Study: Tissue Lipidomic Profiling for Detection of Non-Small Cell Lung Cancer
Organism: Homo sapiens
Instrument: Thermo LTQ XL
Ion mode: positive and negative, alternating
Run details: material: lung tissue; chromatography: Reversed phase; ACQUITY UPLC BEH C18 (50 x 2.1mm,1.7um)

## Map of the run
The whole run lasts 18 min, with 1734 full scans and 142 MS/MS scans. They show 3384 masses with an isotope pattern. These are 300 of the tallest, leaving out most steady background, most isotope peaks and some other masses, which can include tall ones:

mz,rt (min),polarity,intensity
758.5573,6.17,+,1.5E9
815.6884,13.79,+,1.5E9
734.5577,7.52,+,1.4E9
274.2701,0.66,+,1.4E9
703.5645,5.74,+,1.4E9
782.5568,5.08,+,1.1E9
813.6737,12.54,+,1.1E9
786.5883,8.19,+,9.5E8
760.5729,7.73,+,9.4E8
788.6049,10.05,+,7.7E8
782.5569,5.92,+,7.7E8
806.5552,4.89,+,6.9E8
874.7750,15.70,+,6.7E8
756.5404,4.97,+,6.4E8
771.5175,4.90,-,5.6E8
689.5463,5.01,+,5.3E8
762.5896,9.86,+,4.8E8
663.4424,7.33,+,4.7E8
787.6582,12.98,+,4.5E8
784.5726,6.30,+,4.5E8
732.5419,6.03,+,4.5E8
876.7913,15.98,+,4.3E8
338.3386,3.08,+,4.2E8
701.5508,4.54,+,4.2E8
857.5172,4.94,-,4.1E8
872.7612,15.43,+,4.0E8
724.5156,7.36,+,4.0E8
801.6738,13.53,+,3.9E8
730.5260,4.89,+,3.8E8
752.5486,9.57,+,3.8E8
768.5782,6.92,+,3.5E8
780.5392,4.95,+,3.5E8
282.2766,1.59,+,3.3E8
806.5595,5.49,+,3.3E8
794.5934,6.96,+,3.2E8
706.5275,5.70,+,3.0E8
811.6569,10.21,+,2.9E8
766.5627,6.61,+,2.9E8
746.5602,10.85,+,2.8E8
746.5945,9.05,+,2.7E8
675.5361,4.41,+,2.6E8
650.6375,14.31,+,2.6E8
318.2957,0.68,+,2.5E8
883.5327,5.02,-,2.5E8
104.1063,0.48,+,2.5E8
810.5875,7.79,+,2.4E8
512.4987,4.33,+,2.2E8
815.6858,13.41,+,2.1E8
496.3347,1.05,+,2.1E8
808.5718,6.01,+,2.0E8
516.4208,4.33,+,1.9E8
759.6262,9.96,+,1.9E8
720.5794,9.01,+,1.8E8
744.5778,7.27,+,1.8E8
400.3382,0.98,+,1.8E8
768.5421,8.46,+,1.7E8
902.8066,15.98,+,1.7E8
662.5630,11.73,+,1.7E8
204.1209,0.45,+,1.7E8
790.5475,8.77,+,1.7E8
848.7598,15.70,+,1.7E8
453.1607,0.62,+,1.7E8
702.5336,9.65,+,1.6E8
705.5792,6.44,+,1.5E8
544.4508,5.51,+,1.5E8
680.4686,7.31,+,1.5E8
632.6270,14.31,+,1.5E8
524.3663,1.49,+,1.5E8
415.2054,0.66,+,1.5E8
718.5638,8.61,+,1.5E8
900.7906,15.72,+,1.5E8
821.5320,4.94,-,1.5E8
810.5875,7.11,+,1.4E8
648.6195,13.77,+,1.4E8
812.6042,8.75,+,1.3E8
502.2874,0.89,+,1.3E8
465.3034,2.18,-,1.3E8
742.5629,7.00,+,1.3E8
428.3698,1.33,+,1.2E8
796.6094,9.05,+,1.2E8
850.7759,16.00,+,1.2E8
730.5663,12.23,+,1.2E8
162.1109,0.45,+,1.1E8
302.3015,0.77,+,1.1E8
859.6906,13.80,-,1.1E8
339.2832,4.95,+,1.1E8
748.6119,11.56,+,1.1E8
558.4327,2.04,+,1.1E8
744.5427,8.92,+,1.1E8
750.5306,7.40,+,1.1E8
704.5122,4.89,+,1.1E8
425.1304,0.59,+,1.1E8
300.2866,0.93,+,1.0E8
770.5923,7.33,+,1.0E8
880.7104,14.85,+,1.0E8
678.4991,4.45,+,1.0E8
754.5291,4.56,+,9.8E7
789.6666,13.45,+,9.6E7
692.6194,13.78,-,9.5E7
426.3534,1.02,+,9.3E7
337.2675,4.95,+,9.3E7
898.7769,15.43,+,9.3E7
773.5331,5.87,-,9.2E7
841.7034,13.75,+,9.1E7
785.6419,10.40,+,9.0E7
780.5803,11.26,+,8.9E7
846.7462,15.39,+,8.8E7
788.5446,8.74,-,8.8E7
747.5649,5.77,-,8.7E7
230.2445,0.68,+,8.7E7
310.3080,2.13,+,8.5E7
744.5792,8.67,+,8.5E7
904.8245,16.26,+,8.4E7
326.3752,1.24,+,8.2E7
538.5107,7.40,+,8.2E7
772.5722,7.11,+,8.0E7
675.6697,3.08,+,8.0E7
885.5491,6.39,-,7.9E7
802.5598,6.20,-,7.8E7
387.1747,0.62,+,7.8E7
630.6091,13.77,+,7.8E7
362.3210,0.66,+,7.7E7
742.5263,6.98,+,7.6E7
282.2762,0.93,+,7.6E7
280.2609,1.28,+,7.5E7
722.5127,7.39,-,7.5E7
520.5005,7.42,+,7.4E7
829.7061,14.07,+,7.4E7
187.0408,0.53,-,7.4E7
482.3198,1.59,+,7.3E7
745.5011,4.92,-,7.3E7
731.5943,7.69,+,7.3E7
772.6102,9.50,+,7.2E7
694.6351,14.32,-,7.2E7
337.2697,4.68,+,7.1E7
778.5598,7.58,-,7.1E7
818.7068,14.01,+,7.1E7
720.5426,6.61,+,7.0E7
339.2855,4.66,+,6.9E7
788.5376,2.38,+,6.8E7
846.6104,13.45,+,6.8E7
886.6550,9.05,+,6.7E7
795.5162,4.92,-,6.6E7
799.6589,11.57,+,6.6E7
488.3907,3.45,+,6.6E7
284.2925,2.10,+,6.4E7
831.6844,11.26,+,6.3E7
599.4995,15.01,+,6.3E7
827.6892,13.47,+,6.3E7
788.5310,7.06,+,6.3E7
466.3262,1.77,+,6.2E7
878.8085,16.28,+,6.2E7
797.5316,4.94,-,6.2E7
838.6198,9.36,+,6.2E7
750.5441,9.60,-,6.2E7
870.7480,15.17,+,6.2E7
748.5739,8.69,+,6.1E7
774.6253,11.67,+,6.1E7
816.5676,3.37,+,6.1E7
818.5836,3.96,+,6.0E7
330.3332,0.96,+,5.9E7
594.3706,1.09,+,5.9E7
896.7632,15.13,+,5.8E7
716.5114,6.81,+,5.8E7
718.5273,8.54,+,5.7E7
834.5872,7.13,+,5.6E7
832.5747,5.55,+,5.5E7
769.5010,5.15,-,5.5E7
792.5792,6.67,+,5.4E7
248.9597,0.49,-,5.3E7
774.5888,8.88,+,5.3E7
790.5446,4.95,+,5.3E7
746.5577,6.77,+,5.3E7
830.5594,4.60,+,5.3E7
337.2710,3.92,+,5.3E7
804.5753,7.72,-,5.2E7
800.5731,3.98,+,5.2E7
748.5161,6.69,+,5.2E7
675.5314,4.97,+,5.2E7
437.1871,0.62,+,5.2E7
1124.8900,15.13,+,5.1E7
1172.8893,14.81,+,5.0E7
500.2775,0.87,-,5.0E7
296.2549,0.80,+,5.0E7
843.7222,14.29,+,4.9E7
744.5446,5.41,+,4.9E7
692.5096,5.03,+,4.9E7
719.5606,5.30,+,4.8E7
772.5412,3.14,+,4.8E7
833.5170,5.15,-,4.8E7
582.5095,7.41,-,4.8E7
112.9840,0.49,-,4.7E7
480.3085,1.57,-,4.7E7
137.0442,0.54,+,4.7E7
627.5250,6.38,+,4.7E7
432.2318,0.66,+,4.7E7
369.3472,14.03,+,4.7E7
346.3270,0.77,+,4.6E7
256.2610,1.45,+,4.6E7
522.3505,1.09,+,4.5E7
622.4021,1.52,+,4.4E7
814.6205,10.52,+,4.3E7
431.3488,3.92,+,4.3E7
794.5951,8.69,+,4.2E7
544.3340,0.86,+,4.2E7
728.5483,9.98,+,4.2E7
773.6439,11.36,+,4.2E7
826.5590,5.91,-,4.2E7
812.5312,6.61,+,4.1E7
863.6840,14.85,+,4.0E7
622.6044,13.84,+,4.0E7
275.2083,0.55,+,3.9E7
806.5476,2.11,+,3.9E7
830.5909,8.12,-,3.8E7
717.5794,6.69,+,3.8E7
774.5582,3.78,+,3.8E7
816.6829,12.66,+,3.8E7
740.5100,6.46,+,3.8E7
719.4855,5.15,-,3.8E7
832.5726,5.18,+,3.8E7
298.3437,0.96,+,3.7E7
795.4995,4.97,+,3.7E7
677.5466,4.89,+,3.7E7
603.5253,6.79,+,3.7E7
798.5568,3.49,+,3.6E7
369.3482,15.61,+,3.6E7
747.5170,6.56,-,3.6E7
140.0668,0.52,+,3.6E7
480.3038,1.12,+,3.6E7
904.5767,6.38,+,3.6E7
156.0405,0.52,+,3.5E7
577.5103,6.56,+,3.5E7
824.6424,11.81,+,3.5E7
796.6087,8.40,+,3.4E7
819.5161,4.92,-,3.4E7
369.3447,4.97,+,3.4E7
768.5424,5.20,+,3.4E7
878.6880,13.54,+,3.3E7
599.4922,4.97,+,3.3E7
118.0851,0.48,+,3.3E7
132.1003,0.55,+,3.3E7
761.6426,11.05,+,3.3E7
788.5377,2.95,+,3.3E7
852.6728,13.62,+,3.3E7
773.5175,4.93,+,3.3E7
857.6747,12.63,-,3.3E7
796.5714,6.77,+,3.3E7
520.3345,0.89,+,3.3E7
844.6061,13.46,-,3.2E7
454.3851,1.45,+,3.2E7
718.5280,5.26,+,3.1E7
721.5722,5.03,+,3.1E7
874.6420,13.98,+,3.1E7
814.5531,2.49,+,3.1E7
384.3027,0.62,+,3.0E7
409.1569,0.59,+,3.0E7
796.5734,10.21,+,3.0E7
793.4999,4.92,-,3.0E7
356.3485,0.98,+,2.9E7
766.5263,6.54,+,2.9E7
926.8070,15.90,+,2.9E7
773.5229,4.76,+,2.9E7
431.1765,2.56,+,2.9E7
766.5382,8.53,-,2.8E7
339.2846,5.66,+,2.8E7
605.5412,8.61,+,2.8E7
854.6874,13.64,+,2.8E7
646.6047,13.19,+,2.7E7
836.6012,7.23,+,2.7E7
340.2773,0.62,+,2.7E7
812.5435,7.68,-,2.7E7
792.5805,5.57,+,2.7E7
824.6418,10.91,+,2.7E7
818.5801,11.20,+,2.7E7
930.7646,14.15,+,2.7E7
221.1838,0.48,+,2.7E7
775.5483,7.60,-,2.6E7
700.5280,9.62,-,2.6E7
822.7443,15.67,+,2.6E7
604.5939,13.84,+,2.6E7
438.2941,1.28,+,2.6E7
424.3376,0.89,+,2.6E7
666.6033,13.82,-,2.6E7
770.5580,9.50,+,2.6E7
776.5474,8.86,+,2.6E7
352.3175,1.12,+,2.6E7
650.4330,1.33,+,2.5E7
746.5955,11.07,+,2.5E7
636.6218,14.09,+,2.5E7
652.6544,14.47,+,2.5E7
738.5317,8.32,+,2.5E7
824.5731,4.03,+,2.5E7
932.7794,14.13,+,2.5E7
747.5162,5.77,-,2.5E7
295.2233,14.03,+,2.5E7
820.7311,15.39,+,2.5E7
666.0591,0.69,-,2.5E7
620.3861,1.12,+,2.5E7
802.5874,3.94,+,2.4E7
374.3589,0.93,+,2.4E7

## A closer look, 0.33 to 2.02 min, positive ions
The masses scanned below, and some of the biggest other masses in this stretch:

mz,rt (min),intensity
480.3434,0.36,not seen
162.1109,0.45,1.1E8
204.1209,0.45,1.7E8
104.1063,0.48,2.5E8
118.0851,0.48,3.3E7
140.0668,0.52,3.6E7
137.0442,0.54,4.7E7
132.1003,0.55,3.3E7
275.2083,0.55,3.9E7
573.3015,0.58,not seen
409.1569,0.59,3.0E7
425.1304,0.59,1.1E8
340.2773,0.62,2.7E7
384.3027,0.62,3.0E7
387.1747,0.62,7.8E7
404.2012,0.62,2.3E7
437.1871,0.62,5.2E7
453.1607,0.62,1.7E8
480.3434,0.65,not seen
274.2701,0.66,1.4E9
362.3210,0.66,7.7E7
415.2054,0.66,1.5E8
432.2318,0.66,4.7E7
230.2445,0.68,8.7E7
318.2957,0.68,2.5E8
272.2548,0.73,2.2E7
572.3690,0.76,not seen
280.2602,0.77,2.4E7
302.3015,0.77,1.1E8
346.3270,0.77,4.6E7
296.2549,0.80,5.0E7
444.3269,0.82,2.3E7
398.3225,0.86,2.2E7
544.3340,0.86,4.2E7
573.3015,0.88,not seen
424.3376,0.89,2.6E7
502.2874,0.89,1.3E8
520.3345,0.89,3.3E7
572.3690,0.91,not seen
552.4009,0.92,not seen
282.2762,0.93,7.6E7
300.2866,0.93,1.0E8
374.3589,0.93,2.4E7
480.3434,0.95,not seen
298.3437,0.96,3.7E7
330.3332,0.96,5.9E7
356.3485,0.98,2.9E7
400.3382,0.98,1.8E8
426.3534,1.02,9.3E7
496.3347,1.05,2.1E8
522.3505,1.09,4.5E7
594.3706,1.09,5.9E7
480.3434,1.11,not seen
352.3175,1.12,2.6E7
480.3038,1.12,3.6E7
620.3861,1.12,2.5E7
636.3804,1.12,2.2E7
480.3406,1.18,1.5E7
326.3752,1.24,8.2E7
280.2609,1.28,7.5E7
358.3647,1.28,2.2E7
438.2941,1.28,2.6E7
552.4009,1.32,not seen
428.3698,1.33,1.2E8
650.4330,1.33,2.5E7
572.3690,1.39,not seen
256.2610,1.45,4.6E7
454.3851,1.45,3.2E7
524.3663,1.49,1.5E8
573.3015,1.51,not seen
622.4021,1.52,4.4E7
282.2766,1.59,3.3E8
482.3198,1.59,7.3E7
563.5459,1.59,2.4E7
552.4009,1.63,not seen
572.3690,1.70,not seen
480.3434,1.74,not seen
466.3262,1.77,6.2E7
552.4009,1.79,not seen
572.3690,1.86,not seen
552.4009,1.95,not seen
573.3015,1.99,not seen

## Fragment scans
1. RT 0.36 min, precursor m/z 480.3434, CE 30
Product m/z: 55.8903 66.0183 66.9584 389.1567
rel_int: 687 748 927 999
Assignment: Ion formula probably C24H51NO6P+. A better scan would help confirm this. Some main peaks are unassigned, so the spectrum may be mixed.

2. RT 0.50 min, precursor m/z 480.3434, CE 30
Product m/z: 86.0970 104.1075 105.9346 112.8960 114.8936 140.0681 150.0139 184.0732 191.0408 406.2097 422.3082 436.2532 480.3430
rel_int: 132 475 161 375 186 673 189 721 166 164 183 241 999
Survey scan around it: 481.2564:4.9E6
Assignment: Probably LPC O-16:1, C24H50NO6P, as [M+H]+.

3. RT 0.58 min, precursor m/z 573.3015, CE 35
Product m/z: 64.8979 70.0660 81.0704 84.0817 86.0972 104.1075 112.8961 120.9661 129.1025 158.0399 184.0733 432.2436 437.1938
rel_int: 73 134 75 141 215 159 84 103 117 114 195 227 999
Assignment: Unknown.

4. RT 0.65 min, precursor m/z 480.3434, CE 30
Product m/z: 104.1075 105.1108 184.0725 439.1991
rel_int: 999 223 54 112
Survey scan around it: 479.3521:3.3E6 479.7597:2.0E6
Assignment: Tentatively the lipid LPC O-16:1 (C24H50NO6P, [M+H]+). A better scan would help confirm this.
Peak assignments: 184.0725 = C5H15NO4P+; 104.1075 = C5H14NO+

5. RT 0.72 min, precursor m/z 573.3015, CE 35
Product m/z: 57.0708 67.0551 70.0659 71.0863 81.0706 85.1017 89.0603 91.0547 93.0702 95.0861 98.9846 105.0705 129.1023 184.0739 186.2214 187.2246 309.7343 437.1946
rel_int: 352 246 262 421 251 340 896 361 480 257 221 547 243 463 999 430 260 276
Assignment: No confident match or formula.

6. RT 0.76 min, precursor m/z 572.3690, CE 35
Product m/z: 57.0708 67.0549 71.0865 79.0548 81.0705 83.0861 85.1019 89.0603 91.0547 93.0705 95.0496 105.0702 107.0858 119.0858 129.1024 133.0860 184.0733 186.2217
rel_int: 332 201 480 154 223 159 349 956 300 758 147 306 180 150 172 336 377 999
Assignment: lysophosphatidylcholine; LPC 22:4; C30H54NO7P; [M+H]+.
Peak assignments: 186.2217 = C12H28N+; 184.0733 = C5H15NO4P+; 119.0858 = C9H11+; 107.0858 = C8H11+; 105.0702 = C8H9+; 95.0496 = C6H7O+; 93.0705 = C7H9+; 91.0547 = C7H7+; 85.1019 = C6H13+; 83.0861 = C6H11+; 81.0705 = C6H9+; 79.0548 = C6H7+; 67.0549 = C5H7+; 57.0708 = C4H9+

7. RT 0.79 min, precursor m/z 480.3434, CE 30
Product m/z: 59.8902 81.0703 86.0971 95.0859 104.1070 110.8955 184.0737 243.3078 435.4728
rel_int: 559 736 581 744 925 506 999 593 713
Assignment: Ion C24H51NO6P+, likely [M+H]+ of C24H50NO6P; structure open. Class: Glycerophospholipids.
Peak assignments: 184.0737 = C5H15NO4P+; 104.1070 = C5H14NO+; 95.0859 = C7H11+; 86.0971 = C5H12N+; 81.0703 = C6H9+

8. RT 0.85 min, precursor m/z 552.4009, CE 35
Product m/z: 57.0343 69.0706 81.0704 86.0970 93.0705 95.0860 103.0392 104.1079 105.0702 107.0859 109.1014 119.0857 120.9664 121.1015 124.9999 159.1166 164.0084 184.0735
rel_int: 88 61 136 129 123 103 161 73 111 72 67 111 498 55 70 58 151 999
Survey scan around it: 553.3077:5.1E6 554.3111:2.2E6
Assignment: [M+H]+ of LPC 20:0, C28H58NO7P (rule-based lipid annotation).
Peak assignments: 184.0735 = C5H15NO4P+; 159.1166 = C12H15+; 124.9999 = C2H6O4P+; 121.1015 = C9H13+; 119.0857 = C9H11+; 109.1014 = C8H13+; 107.0859 = C8H11+; 105.0702 = C8H9+; 103.0392 = C4H7O3+; 95.0860 = C7H11+; 93.0705 = C7H9+; 86.0970 = C5H12N+; 81.0704 = C6H9+; 69.0706 = C5H9+; 57.0343 = C3H5O+

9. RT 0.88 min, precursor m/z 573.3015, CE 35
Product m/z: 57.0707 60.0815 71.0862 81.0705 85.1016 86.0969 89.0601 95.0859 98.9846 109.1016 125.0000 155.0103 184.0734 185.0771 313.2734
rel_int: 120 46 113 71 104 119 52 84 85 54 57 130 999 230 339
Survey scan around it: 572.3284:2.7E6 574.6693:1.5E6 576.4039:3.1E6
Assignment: Not annotated.

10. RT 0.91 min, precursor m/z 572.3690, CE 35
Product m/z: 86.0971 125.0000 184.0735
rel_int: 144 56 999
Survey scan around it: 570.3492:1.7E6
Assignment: Level 3: LPC 22:4 | C30H54NO7P | [M+H]+.
Peak assignments: 184.0735 = C5H15NO4P+; 125.0000 = C2H6O4P+; 86.0971 = C5H12N+

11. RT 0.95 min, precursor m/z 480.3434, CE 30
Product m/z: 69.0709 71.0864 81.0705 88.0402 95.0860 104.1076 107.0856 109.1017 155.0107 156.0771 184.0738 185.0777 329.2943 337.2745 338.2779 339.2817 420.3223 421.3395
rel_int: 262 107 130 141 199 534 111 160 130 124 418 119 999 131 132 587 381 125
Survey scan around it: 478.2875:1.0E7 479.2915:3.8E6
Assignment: Ion formula probably C24H51NO6P+. Class: Glycerophospholipids. A better scan would help confirm this.
Peak assignments: 420.3223 = C22H47NO4P+ (loss of C2H4O2); 337.2745 = C21H37O3+; 184.0738 = C5H15NO4P+; 155.0107 = C3H8O5P+; 109.1017 = C8H13+; 107.0856 = C8H11+; 104.1076 = C5H14NO+; 95.0860 = C7H11+; 88.0402 = C3H6NO2+; 81.0705 = C6H9+; 71.0864 = C5H11+

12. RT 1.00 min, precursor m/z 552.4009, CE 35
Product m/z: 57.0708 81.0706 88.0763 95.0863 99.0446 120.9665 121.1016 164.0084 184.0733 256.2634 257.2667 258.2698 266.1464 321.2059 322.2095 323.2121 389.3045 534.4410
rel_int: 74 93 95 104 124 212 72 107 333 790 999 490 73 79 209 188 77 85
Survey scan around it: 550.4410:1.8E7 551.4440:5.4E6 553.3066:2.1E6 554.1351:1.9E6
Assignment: Ion formula probably C28H59NO7P+. A better scan would help confirm this.

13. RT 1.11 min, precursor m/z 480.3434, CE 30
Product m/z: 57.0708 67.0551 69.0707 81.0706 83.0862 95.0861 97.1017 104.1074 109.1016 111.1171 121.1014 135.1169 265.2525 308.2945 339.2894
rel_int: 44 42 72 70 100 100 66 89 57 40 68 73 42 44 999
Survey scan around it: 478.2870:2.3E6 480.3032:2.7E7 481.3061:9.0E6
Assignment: The ion is C24H51NO6P+. Class: Glycerophospholipids.
Peak assignments: 339.2894 = C21H39O3+; 308.2945 = C20H38NO+; 265.2525 = C18H33O+; 135.1169 = C10H15+; 121.1014 = C9H13+; 111.1171 = C8H15+; 109.1016 = C8H13+; 104.1074 = C5H14NO+; 97.1017 = C7H13+; 95.0861 = C7H11+; 83.0862 = C6H11+; 81.0706 = C6H9+; 69.0707 = C5H9+; 67.0551 = C5H7+; 57.0708 = C4H9+

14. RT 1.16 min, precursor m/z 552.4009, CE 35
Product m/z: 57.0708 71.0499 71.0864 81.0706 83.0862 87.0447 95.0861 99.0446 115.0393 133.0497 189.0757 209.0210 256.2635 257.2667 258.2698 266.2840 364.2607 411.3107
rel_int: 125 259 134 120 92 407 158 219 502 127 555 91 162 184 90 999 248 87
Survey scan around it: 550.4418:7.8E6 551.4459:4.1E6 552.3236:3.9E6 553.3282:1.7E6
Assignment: Formula candidates: C28H59NO7P+ 0.34.

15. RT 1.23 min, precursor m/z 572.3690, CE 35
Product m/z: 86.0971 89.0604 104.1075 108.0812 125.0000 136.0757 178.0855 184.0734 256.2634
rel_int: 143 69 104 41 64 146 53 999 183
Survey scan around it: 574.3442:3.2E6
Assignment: [M+H]+ of LPC 22:4, C30H54NO7P (rule-based lipid annotation).
Peak assignments: 256.2634 = C16H34NO+; 184.0734 = C5H15NO4P+; 178.0855 = C10H12NO2+; 136.0757 = C8H10NO+; 125.0000 = C2H6O4P+; 108.0812 = C7H10N+; 104.1075 = C5H14NO+; 86.0971 = C5H12N+

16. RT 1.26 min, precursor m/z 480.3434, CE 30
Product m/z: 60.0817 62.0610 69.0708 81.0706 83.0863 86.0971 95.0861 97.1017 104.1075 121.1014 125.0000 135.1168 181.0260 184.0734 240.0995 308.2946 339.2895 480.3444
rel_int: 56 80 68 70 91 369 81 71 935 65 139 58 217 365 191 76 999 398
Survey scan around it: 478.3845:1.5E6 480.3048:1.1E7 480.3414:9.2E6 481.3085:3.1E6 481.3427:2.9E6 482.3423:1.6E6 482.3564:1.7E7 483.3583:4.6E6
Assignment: Ion C24H51NO6P+, likely [M+H]+ of C24H50NO6P; structure open. Class: Glycerophospholipids.
Peak assignments: 480.3444 = C24H51NO6P+ precursor; 339.2895 = C21H39O3+; 308.2946 = C20H38NO+; 240.0995 = C8H19NO5P+; 184.0734 = C5H15NO4P+; 181.0260 = C5H10O5P+; 135.1168 = C10H15+; 125.0000 = C2H6O4P+; 121.1014 = C9H13+; 104.1075 = C5H14NO+; 97.1017 = C7H13+; 95.0861 = C7H11+; 86.0971 = C5H12N+; 83.0863 = C6H11+; 81.0706 = C6H9+; 69.0708 = C5H9+; 60.0817 = C3H10N+

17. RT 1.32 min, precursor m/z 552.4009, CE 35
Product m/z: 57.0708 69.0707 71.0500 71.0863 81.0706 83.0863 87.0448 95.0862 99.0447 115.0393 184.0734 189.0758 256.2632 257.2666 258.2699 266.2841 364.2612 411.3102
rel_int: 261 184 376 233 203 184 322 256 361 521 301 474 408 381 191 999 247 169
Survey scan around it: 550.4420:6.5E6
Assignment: Formula candidates: C28H59NO7P+ 0.21.

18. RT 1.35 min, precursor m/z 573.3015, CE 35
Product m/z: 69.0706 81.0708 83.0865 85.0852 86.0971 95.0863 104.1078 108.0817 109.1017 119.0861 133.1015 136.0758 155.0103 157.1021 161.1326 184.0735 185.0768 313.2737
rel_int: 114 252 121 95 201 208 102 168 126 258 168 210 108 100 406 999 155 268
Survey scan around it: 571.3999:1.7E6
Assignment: Unknown.

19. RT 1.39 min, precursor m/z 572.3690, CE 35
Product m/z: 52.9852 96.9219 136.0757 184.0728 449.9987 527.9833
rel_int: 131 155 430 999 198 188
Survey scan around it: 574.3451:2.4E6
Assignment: The ion is C28H56NNaO7P+. Class: Glycerophospholipids. This ion alone may not settle the call.
Peak assignments: 136.0757 = C8H10NO+

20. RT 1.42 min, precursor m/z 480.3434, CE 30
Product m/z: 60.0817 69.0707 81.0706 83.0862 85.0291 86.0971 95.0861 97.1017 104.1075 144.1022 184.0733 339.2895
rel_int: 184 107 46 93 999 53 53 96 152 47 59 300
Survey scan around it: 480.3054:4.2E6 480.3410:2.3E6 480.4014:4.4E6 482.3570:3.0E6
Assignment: Ion C24H51NO6P+, likely [M+H]+ of C24H50NO6P; structure open. Class: Glycerophospholipids. A better scan would help confirm this. The spectrum may be mixed.
Peak assignments: 339.2895 = C21H39O3+; 184.0733 = C5H15NO4P+; 144.1022 = C7H14NO2+; 104.1075 = C5H14NO+; 97.1017 = C7H13+; 95.0861 = C7H11+; 86.0971 = C5H12N+; 85.0291 = C4H5O2+; 83.0862 = C6H11+; 81.0706 = C6H9+; 69.0707 = C5H9+; 60.0817 = C3H10N+

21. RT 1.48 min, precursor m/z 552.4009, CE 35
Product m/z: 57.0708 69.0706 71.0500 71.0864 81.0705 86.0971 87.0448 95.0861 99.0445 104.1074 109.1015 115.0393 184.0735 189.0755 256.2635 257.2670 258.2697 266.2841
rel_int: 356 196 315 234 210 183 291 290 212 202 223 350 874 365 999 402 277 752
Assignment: Level 3: LPC 20:0 | C28H58NO7P | [M+H]+.
Peak assignments: 266.2841 = C18H36N+; 256.2635 = C16H34NO+; 184.0735 = C5H15NO4P+; 115.0393 = C5H7O3+; 109.1015 = C8H13+; 104.1074 = C5H14NO+; 99.0445 = C5H7O2+; 95.0861 = C7H11+; 87.0448 = C4H7O2+; 86.0971 = C5H12N+; 81.0705 = C6H9+; 71.0864 = C5H11+; 71.0500 = C4H7O+; 69.0706 = C5H9+

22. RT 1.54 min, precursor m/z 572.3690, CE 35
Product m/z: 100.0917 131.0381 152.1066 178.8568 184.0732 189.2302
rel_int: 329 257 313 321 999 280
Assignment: The ion is C28H56NNaO7P+. Class: Glycerophospholipids. This ion alone may not settle the call.
Peak assignments: 152.1066 = C9H14NO+

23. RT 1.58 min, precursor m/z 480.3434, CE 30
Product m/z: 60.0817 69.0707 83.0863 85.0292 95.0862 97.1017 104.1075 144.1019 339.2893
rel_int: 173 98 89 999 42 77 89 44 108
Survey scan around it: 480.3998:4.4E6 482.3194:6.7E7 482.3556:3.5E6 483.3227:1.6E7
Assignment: No confident match or formula.

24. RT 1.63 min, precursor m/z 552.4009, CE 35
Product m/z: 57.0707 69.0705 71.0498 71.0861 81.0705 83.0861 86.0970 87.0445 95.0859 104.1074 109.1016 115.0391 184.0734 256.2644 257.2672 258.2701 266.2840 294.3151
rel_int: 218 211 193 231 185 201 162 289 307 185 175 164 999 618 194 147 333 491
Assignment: LPC 20:0, C28H58NO7P, [M+H]+; lysophosphatidylcholine by its class-specific fragments.
Peak assignments: 294.3151 = C20H40N+; 266.2840 = C18H36N+; 256.2644 = C16H34NO+; 184.0734 = C5H15NO4P+; 115.0391 = C5H7O3+; 109.1016 = C8H13+; 104.1074 = C5H14NO+; 95.0859 = C7H11+; 87.0445 = C4H7O2+; 86.0970 = C5H12N+; 83.0861 = C6H11+; 81.0705 = C6H9+; 71.0861 = C5H11+; 71.0498 = C4H7O+; 69.0705 = C5H9+; 57.0707 = C4H9+

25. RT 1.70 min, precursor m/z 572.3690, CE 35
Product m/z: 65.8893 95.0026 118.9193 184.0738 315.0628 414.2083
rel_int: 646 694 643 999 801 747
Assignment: The ion is C28H56NNaO7P+. This ion alone may not settle the call. Some main peaks are unassigned, so the spectrum may be mixed.

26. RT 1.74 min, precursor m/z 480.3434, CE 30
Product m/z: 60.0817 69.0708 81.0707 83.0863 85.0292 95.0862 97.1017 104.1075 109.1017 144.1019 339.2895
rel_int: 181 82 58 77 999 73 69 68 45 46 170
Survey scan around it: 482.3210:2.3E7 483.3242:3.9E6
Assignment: No confident match or formula.

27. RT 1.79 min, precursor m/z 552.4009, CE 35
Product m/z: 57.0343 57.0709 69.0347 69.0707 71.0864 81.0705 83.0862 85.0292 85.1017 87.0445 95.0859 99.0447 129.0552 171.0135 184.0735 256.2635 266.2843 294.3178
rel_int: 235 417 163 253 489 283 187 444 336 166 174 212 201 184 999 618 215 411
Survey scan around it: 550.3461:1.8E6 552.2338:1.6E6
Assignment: lysophosphatidylcholine; LPC 20:0; C28H58NO7P; [M+H]+. The spectrum gives chain length, not branching or attachment site.
Peak assignments: 266.2843 = C18H36N+; 256.2635 = C16H34NO+; 184.0735 = C5H15NO4P+; 129.0552 = C6H9O3+; 99.0447 = C5H7O2+; 95.0859 = C7H11+; 87.0445 = C4H7O2+; 85.1017 = C6H13+; 85.0292 = C4H5O2+; 83.0862 = C6H11+; 81.0705 = C6H9+; 71.0864 = C5H11+; 69.0707 = C5H9+; 57.0343 = C3H5O+

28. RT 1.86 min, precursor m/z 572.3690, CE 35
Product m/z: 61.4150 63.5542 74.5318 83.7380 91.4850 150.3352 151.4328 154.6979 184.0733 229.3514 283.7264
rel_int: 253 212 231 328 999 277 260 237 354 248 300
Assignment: The ion is C28H56NNaO7P+. This ion alone may not settle the call. Some main peaks are unassigned, so the spectrum may be mixed.

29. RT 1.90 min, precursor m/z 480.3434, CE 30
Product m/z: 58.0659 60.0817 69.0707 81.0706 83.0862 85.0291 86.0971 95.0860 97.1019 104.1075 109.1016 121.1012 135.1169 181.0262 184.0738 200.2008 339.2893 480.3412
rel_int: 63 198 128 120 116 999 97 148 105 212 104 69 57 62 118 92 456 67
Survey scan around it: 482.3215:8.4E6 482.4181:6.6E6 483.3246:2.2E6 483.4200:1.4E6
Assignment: Unknown.

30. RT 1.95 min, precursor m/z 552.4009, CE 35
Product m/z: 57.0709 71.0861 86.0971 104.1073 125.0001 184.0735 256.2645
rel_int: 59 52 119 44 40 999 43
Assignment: LPC 20:0, C28H58NO7P, [M+H]+; lysophosphatidylcholine by its class-specific fragments.
Peak assignments: 184.0735 = C5H15NO4P+; 125.0001 = C2H6O4P+; 104.1073 = C5H14NO+; 86.0971 = C5H12N+; 71.0861 = C5H11+

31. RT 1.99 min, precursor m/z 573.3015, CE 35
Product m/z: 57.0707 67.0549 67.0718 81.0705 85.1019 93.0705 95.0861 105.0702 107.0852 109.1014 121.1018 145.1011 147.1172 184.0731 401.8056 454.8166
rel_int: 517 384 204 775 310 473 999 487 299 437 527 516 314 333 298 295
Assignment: Not annotated.

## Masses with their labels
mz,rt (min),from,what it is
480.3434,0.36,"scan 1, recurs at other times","tentatively C24H51NO6P+ (the spectrum may be mixed) (not in the survey scan, so doubtful) (perhaps background, or a peak's tail)"
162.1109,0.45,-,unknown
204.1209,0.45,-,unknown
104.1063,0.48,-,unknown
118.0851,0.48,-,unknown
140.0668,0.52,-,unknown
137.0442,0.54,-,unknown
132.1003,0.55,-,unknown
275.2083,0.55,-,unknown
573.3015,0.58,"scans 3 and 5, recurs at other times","unknown (perhaps background, or a peak's tail)"
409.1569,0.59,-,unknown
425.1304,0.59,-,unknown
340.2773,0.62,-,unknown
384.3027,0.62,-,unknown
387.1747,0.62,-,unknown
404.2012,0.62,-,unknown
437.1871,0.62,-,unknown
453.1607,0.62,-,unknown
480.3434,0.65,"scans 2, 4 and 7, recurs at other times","likely LPC O-16:1, C24H50NO6P [M+H]+ (not in the survey scan, so doubtful) (perhaps background, or a peak's tail)"
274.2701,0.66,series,"probably a PEG-type polymer or detergent, one of a series 44.026 Da apart in neutral mass"
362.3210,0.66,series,"probably a PEG-type polymer or detergent, one of a series 44.026 Da apart in neutral mass"
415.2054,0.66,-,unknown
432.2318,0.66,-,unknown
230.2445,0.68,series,"probably a PEG-type polymer or detergent, one of a series 44.026 Da apart in neutral mass"
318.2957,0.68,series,"probably a PEG-type polymer or detergent, one of a series 44.026 Da apart in neutral mass"
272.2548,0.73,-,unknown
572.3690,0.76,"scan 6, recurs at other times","LPC 22:4, C30H54NO7P [M+H]+ (not in the survey scan, so doubtful) (perhaps background, or a peak's tail)"
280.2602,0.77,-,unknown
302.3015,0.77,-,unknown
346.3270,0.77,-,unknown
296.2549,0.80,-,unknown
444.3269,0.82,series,"probably a PEG-type polymer or detergent, one of a series 44.026 Da apart in neutral mass"
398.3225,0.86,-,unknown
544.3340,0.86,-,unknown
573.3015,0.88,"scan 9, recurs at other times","unknown (perhaps background, or a peak's tail)"
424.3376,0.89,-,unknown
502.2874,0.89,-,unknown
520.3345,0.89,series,"probably a PEG-type polymer or detergent, one of a series 44.026 Da apart in neutral mass"
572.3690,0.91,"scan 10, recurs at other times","LPC 22:4, C30H54NO7P [M+H]+ (not in the survey scan, so doubtful) (perhaps background, or a peak's tail)"
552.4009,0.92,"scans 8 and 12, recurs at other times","LPC 20:0, C28H58NO7P [M+H]+ (not in the survey scan, so doubtful) (perhaps background, or a peak's tail)"
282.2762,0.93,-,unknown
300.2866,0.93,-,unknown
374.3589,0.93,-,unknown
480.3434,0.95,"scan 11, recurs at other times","tentatively C24H51NO6P+ (not in the survey scan, so doubtful) (perhaps background, or a peak's tail)"
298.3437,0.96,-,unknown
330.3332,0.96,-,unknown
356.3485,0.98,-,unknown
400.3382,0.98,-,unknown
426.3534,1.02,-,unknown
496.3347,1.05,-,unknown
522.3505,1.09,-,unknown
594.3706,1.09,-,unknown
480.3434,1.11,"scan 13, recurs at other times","C24H51NO6P+ (not in the survey scan, so doubtful) (perhaps background, or a peak's tail)"
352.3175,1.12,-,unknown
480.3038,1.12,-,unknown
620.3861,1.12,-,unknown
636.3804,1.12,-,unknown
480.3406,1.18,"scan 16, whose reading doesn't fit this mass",unknown
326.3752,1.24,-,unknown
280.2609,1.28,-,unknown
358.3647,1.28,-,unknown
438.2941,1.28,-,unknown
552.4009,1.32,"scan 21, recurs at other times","LPC 20:0, C28H58NO7P [M+H]+ (not in the survey scan, so doubtful) (perhaps background, or a peak's tail)"
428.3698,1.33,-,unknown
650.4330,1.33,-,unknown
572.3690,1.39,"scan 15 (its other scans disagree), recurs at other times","LPC 22:4, C30H54NO7P [M+H]+ (not in the survey scan, so doubtful) (perhaps background, or a peak's tail)"
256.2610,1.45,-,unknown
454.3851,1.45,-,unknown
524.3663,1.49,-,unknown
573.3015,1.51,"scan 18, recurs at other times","unknown (perhaps background, or a peak's tail)"
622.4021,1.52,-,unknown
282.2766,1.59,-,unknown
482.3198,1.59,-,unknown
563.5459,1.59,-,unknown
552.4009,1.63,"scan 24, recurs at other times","LPC 20:0, C28H58NO7P [M+H]+ (not in the survey scan, so doubtful) (perhaps background, or a peak's tail)"
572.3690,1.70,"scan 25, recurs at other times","probably C28H56NNaO7P+ (the spectrum may be mixed) (not in the survey scan, so doubtful) (perhaps background, or a peak's tail)"
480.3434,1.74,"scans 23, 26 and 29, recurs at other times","unknown (perhaps background, or a peak's tail)"
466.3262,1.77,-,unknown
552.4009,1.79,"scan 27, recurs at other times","LPC 20:0, C28H58NO7P [M+H]+ (not in the survey scan, so doubtful) (perhaps background, or a peak's tail)"
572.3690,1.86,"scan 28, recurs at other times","probably C28H56NNaO7P+ (the spectrum may be mixed) (not in the survey scan, so doubtful) (perhaps background, or a peak's tail)"
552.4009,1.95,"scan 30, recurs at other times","LPC 20:0, C28H58NO7P [M+H]+ (not in the survey scan, so doubtful) (perhaps background, or a peak's tail)"
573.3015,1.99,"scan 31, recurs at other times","unknown (perhaps background, or a peak's tail)"